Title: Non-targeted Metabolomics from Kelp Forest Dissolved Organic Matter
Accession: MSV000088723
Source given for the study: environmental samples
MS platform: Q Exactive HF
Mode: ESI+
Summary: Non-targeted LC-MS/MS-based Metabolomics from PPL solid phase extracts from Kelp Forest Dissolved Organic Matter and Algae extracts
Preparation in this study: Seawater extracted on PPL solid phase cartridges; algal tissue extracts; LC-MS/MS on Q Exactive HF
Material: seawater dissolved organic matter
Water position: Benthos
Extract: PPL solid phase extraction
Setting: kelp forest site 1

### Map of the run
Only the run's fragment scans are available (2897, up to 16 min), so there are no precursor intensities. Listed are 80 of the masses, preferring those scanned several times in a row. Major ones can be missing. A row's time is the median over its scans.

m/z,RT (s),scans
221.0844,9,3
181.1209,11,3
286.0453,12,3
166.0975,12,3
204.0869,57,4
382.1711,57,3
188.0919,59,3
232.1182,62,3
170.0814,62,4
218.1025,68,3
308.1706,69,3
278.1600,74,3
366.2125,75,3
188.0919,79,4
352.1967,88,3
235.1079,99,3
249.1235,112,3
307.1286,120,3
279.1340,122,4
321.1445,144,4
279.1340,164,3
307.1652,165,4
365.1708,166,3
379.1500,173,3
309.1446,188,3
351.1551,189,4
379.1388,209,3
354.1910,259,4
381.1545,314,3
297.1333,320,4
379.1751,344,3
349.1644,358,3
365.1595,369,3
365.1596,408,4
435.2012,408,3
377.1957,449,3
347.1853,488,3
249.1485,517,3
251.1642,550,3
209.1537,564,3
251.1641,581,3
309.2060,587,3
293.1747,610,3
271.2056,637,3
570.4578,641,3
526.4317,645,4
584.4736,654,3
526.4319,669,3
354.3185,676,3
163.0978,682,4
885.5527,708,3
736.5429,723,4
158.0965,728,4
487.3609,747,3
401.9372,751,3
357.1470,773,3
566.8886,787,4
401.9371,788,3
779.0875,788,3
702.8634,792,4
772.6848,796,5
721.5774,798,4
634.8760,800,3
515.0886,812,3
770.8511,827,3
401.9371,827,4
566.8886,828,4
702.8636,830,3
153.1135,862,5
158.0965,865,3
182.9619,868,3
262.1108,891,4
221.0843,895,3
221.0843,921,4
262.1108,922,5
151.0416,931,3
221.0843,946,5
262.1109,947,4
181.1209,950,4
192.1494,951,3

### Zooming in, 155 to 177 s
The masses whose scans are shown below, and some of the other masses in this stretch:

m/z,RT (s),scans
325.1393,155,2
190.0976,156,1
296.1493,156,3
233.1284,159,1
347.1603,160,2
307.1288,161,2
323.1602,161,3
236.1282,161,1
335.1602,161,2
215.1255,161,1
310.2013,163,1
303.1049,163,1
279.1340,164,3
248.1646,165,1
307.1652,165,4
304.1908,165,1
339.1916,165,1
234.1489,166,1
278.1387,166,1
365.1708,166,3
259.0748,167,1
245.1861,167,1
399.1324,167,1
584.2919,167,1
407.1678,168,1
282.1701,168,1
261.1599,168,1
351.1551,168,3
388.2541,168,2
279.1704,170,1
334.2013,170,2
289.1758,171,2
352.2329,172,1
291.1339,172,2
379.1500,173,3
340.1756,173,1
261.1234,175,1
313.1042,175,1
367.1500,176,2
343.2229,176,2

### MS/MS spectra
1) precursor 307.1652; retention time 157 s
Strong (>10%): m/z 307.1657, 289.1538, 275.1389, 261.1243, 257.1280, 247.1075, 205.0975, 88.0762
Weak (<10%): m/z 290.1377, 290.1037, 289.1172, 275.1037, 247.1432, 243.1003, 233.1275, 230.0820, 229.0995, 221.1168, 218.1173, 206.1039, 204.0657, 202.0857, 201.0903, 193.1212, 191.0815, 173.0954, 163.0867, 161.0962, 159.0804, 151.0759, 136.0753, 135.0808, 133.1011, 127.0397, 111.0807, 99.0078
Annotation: Composition C16H23N2O4+; not identified further.
Peak assignments:
  307.1657: C16H23N2O4+ (precursor)
  275.1389: C15H19N2O3+ loss of CH4O
  261.1243: C14H17N2O3+ loss of C2H6O
  257.1280: C15H17N2O2+
  247.1075: C13H15N2O3+ loss of C3H8O
  230.0820: C13H12NO3+
  221.1168: C13H17O3+ loss of C3H6N2O
  218.1173: C13H16NO2+ loss of C3H7NO2
  205.0975: C11H13N2O2+
  204.0657: C11H10NO3+
  202.0857: C12H12NO2+
  191.0815: C10H11N2O2+
  163.0867: C9H11N2O+
  161.0962: C11H13O+
  159.0804: C11H11O+
  151.0759: C9H11O2+
  136.0753: C8H10NO+
  135.0808: C9H11O+
  133.1011: C10H13+
  127.0397: C6H7O3+
  111.0807: C7H11O+
  99.0078: C4H3O3+
  88.0762: C4H10NO+

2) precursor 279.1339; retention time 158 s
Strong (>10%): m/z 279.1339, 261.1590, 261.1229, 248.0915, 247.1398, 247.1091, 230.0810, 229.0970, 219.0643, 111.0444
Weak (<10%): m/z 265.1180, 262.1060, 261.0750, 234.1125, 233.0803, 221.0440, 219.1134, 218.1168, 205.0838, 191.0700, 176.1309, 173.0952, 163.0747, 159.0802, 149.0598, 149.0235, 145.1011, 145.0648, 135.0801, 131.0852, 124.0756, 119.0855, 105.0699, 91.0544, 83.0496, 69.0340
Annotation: Ion formula probably C14H19N2O4+.
Peak assignments:
  279.1339: C14H19N2O4+ (precursor)
  265.1180: C13H17N2O4+ loss of CH2
  261.1229: C14H17N2O3+ loss of H2O
  248.0915: C13H14NO4+ loss of CH5N
  247.1091: C13H15N2O3+ loss of CH4O
  234.1125: C13H16NO3+ loss of CH3NO
  233.0803: C13H13O4+ loss of CH6N2
  230.0810: C13H12NO3+
  229.0970: C13H13N2O2+
  219.1134: C12H15N2O2+ loss of C2H4O2
  191.0700: C11H11O3+ loss of C3H8N2O
  176.1309: C11H16N2+•
  163.0747: C10H11O2+
  159.0802: C11H11O+
  149.0598: C9H9O2+
  149.0235: C8H5O3+
  145.1011: C11H13+
  145.0648: C10H9O+
  135.0801: C9H11O+
  131.0852: C10H11+
  124.0756: C7H10NO+
  119.0855: C9H11+
  111.0444: C6H7O2+
  105.0699: C8H9+
  91.0544: C7H7+
  83.0496: C5H7O+
  69.0340: C4H5O+

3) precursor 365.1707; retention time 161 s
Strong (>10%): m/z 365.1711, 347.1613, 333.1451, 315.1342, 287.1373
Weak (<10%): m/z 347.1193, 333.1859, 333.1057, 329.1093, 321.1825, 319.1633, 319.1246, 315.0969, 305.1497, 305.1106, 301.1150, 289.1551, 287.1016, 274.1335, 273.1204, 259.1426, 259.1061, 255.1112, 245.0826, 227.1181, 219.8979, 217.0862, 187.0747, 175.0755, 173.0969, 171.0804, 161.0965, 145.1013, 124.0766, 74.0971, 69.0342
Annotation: Composition C18H25N2O6+; not identified further.
Peak assignments:
  365.1711: C18H25N2O6+ (precursor)
  347.1613: C18H23N2O5+ loss of H2O
  333.1451: C17H21N2O5+ loss of CH4O
  321.1825: C17H25N2O4+ loss of CO2
  315.1342: C17H19N2O4+
  305.1497: C16H21N2O4+ loss of C2H4O2
  289.1551: C16H21N2O3+ loss of C2H4O3
  287.1373: C13H21NO6+•
  273.1204: C12H19NO6+•
  255.1112: C12H17NO5+•
  227.1181: C14H15N2O+
  217.0862: C13H13O3+
  175.0755: C11H11O2+
  173.0969: C12H13O+
  171.0804: C12H11O+
  161.0965: C11H13O+
  145.1013: C11H13+
  124.0766: C7H10NO+
  74.0971: C4H12N+
  69.0342: C4H5O+

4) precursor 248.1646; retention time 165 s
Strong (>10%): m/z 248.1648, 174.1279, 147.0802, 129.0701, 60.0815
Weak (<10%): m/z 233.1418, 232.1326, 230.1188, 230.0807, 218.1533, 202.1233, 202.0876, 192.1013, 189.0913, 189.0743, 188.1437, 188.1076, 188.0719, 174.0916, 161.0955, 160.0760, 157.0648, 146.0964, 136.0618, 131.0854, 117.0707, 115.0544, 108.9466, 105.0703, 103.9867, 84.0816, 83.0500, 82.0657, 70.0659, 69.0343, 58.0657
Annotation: Composition C15H22NO2+; not identified further.
Peak assignments:
  248.1648: C15H22NO2+ (precursor)
  202.1233: C13H16NO+ loss of C2H6O
  192.1013: C11H14NO2+ loss of C4H8
  189.0913: C12H13O2+ loss of C3H9N
  188.1437: C13H18N+ loss of C2H4O2
  188.1076: C12H14NO+ loss of C3H8O
  174.1279: C12H16N+ loss of C3H6O2
  174.0916: C11H12NO+ loss of C4H10O
  161.0955: C11H13O+ loss of C4H9NO
  160.0760: C10H10NO+ loss of C5H12O
  147.0802: C10H11O+
  146.0964: C10H12N+
  131.0854: C10H11+
  129.0701: C10H9+
  117.0707: C9H9+
  115.0544: C9H7+
  105.0703: C8H9+
  84.0816: C5H10N+
  82.0657: C5H8N+
  70.0659: C4H8N+
  60.0815: C3H10N+
  58.0657: C3H8N+

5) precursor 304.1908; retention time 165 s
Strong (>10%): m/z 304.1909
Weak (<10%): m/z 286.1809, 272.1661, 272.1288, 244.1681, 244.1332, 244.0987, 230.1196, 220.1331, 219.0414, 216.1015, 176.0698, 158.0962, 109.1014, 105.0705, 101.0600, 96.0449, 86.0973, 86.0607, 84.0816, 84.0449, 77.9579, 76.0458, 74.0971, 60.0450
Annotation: Composition C18H26NO3+; not identified further.
Peak assignments:
  304.1909: C18H26NO3+ (precursor)
  286.1809: C18H24NO2+ loss of H2O
  244.1332: C15H18NO2+ loss of C3H8O
  220.1331: C13H18NO2+ loss of C5H8O
  216.1015: C13H14NO2+ loss of C5H12O
  158.0962: C11H12N+
  109.1014: C8H13+
  105.0705: C8H9+
  101.0600: C5H9O2+
  96.0449: C5H6NO+
  86.0973: C5H12N+
  86.0607: C4H8NO+
  84.0816: C5H10N+
  84.0449: C4H6NO+
  74.0971: C4H12N+
  60.0450: C2H6NO+

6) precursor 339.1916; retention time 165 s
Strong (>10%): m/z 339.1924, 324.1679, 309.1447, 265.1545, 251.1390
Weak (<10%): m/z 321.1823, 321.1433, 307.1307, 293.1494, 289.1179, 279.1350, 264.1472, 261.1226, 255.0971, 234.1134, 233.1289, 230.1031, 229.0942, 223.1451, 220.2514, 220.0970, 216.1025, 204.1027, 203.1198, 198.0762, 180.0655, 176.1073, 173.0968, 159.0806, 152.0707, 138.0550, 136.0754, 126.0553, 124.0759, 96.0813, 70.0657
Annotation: Ion formula probably C17H27N2O5+.
Peak assignments:
  339.1924: C17H27N2O5+ (precursor)
  324.1679: C16H24N2O5+•
  309.1447: C15H21N2O5+ loss of C2H6
  293.1494: C15H21N2O4+ loss of C2H6O
  265.1545: C14H21N2O3+ loss of C3H6O2
  251.1390: C13H19N2O3+ loss of C4H8O2
  234.1134: C13H16NO3+
  138.0550: C7H8NO2+

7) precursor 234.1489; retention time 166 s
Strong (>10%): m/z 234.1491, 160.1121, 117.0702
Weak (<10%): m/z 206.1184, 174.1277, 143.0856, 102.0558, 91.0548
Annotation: Composition C14H20NO2+; not identified further.
Peak assignments:
  234.1491: C14H20NO2+ (precursor)
  160.1121: C11H14N+ loss of C3H6O2
  143.0856: C11H11+ loss of C3H9NO2
  117.0702: C9H9+

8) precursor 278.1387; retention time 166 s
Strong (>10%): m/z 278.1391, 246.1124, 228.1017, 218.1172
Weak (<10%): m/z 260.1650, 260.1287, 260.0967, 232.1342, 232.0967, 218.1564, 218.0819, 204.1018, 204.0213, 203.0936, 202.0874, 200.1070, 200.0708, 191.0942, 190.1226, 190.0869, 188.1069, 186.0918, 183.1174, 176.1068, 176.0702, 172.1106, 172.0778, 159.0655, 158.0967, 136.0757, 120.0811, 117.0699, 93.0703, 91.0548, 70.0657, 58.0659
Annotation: Composition C15H20NO4+; not identified further.
Peak assignments:
  278.1391: C15H20NO4+ (precursor)
  260.1287: C15H18NO3+ loss of H2O
  246.1124: C14H16NO3+ loss of CH4O
  228.1017: C14H14NO2+
  218.1172: C13H16NO2+ loss of C2H4O2
  186.0918: C12H12NO+ loss of C3H8O3

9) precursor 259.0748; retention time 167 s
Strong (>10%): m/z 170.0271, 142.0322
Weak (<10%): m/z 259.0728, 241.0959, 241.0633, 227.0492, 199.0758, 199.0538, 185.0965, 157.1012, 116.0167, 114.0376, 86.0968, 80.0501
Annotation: Ion C10H15N2O4S+, likely [M+H]+ of C10H14N2O4S; structure open. Likely class: Carboxylic acids and derivatives.
Peak assignments:
  259.0728: C10H15N2O4S+ (precursor)
  170.0271: C7H8NO2S+ loss of C3H7NO2
  142.0322: C6H8NOS+
  114.0376: C5H8NS+
  80.0501: C5H6N+

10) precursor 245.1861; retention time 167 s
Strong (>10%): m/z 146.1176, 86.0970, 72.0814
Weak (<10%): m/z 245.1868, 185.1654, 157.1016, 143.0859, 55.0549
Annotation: Ion C12H25N2O3+, likely [M+H]+ of C12H24N2O3; structure open. Likely class: Carboxylic acids and derivatives.
Peak assignments:
  245.1868: C12H25N2O3+ (precursor)
  146.1176: C7H16NO2+ loss of C5H9NO
  86.0970: C5H12N+
  72.0814: C4H10N+
  55.0549: C4H7+

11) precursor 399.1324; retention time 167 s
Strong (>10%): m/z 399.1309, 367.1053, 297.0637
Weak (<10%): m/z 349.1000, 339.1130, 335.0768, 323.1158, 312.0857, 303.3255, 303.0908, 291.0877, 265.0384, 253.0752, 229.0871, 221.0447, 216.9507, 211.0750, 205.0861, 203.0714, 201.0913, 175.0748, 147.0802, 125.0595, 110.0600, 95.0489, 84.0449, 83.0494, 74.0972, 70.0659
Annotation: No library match. Formula: undetermined. Losses from the precursor: C6H10O4 to 253.0752. Fragments with one fitting formula: 125.0595 C7H9O2+, 110.0600 C6H8NO+, 83.0494 C5H7O+.

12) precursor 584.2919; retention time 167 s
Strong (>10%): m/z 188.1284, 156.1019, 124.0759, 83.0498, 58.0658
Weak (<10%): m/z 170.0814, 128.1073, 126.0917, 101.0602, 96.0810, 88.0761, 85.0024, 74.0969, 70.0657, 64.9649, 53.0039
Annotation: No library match. Formula: undetermined. Fragments with one fitting formula: 156.1019 C8H14NO2+, 128.1073 C7H14NO+, 126.0917 C7H12NO+, 124.0759 C7H10NO+, 96.0810 C6H10N+, 88.0761 C4H10NO+, 74.0969 C4H12N+, 70.0657 C4H8N+.

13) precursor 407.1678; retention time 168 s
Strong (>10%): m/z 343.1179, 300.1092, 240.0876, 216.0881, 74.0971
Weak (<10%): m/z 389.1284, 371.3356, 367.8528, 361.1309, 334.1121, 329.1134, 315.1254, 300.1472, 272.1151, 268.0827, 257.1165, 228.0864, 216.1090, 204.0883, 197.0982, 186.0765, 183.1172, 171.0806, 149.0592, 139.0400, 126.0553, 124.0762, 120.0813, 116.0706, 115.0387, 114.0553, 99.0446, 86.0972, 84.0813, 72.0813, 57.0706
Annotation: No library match. Formula: undetermined. Fragments with one fitting formula: 126.0553 C6H8NO2+, 120.0813 C8H10N+.

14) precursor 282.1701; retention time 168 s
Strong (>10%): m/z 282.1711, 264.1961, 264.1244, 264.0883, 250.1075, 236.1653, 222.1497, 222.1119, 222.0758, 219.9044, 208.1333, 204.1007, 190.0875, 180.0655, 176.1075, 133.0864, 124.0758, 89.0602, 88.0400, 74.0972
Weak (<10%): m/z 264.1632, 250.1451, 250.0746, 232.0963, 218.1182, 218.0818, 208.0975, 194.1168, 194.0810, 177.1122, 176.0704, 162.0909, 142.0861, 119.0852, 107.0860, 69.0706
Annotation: Ion C15H24NO4+, likely [M+H]+ of C15H23NO4; structure open.
Peak assignments:
  282.1711: C15H24NO4+ (precursor)
  250.1451: C14H20NO3+ loss of CH4O
  236.1653: C14H22NO2+ loss of CH2O2
  222.1497: C13H20NO2+ loss of C2H4O2
  218.1182: C13H16NO2+
  208.1333: C12H18NO2+ loss of C3H6O2
  208.0975: C11H14NO3+ loss of C4H10O
  194.0810: C10H12NO3+ loss of C5H12O
  180.0655: C9H10NO3+
  176.1075: C11H14NO+
  162.0909: C10H12NO+
  142.0861: C7H12NO2+
  124.0758: C7H10NO+
  119.0852: C9H11+
  107.0860: C8H11+
  88.0400: C3H6NO2+
  74.0972: C4H12N+
  69.0706: C5H9+

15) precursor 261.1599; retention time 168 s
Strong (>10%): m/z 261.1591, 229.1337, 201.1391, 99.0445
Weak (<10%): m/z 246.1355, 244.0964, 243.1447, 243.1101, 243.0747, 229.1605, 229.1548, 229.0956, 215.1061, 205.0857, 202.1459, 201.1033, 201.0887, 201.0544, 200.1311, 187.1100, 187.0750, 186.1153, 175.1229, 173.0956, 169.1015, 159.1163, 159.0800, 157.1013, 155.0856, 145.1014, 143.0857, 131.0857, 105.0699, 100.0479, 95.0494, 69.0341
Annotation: Ion formula probably C15H21N2O2+.
Peak assignments:
  261.1591: C15H21N2O2+ (precursor)
  229.1337: C14H17N2O+ loss of CH4O
  201.1391: C13H17N2+ loss of C2H4O2
  99.0445: C5H7O2+

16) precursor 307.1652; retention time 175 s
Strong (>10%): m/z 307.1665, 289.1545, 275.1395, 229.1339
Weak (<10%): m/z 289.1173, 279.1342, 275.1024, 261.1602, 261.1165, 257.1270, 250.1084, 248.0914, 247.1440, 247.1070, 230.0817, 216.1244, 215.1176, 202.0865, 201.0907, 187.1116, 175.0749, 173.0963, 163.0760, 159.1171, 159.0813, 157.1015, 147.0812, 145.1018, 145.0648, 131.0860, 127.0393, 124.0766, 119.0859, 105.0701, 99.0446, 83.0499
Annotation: Ion C16H23N2O4+, likely [M+H]+ of C16H22N2O4; structure open.
Peak assignments:
  307.1665: C16H23N2O4+ (precursor)
  289.1545: C16H21N2O3+ loss of H2O
  275.1395: C15H19N2O3+ loss of CH4O
  261.1602: C15H21N2O2+ loss of CH2O2
  247.1440: C14H19N2O2+ loss of C2H4O2
  230.0817: C13H12NO3+
  229.1339: C14H17N2O+ loss of C2H6O3
  216.1244: C10H18NO4+ loss of C6H5N
  215.1176: C13H15N2O+ loss of C3H8O3
  173.0963: C12H13O+

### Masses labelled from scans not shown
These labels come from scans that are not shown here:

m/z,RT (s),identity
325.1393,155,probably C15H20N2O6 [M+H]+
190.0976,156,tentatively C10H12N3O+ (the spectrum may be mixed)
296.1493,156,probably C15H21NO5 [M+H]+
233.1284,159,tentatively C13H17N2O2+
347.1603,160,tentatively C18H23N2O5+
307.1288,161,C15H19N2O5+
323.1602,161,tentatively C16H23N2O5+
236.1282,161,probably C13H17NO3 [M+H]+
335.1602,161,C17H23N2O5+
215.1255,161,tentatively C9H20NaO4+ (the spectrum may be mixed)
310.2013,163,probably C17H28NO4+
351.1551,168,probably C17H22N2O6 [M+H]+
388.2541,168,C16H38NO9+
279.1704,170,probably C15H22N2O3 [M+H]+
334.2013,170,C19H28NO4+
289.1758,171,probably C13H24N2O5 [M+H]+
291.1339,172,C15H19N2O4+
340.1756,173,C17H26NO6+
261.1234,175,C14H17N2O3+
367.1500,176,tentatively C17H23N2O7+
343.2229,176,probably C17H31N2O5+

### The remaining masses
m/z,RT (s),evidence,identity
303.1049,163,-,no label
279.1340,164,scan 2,tentatively C14H19N2O4+
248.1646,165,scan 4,C15H22NO2+
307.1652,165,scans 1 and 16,probably C16H22N2O4 [M+H]+
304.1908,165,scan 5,C18H26NO3+
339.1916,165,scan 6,tentatively C17H27N2O5+
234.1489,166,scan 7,C14H20NO2+
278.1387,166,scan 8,C15H20NO4+
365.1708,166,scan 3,C18H25N2O6+
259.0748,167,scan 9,probably C10H14N2O4S [M+H]+
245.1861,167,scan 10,probably C12H24N2O3 [M+H]+
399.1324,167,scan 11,no label
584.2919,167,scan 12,no label
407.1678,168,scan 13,no label
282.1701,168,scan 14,probably C15H23NO4 [M+H]+
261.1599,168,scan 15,tentatively C15H21N2O2+
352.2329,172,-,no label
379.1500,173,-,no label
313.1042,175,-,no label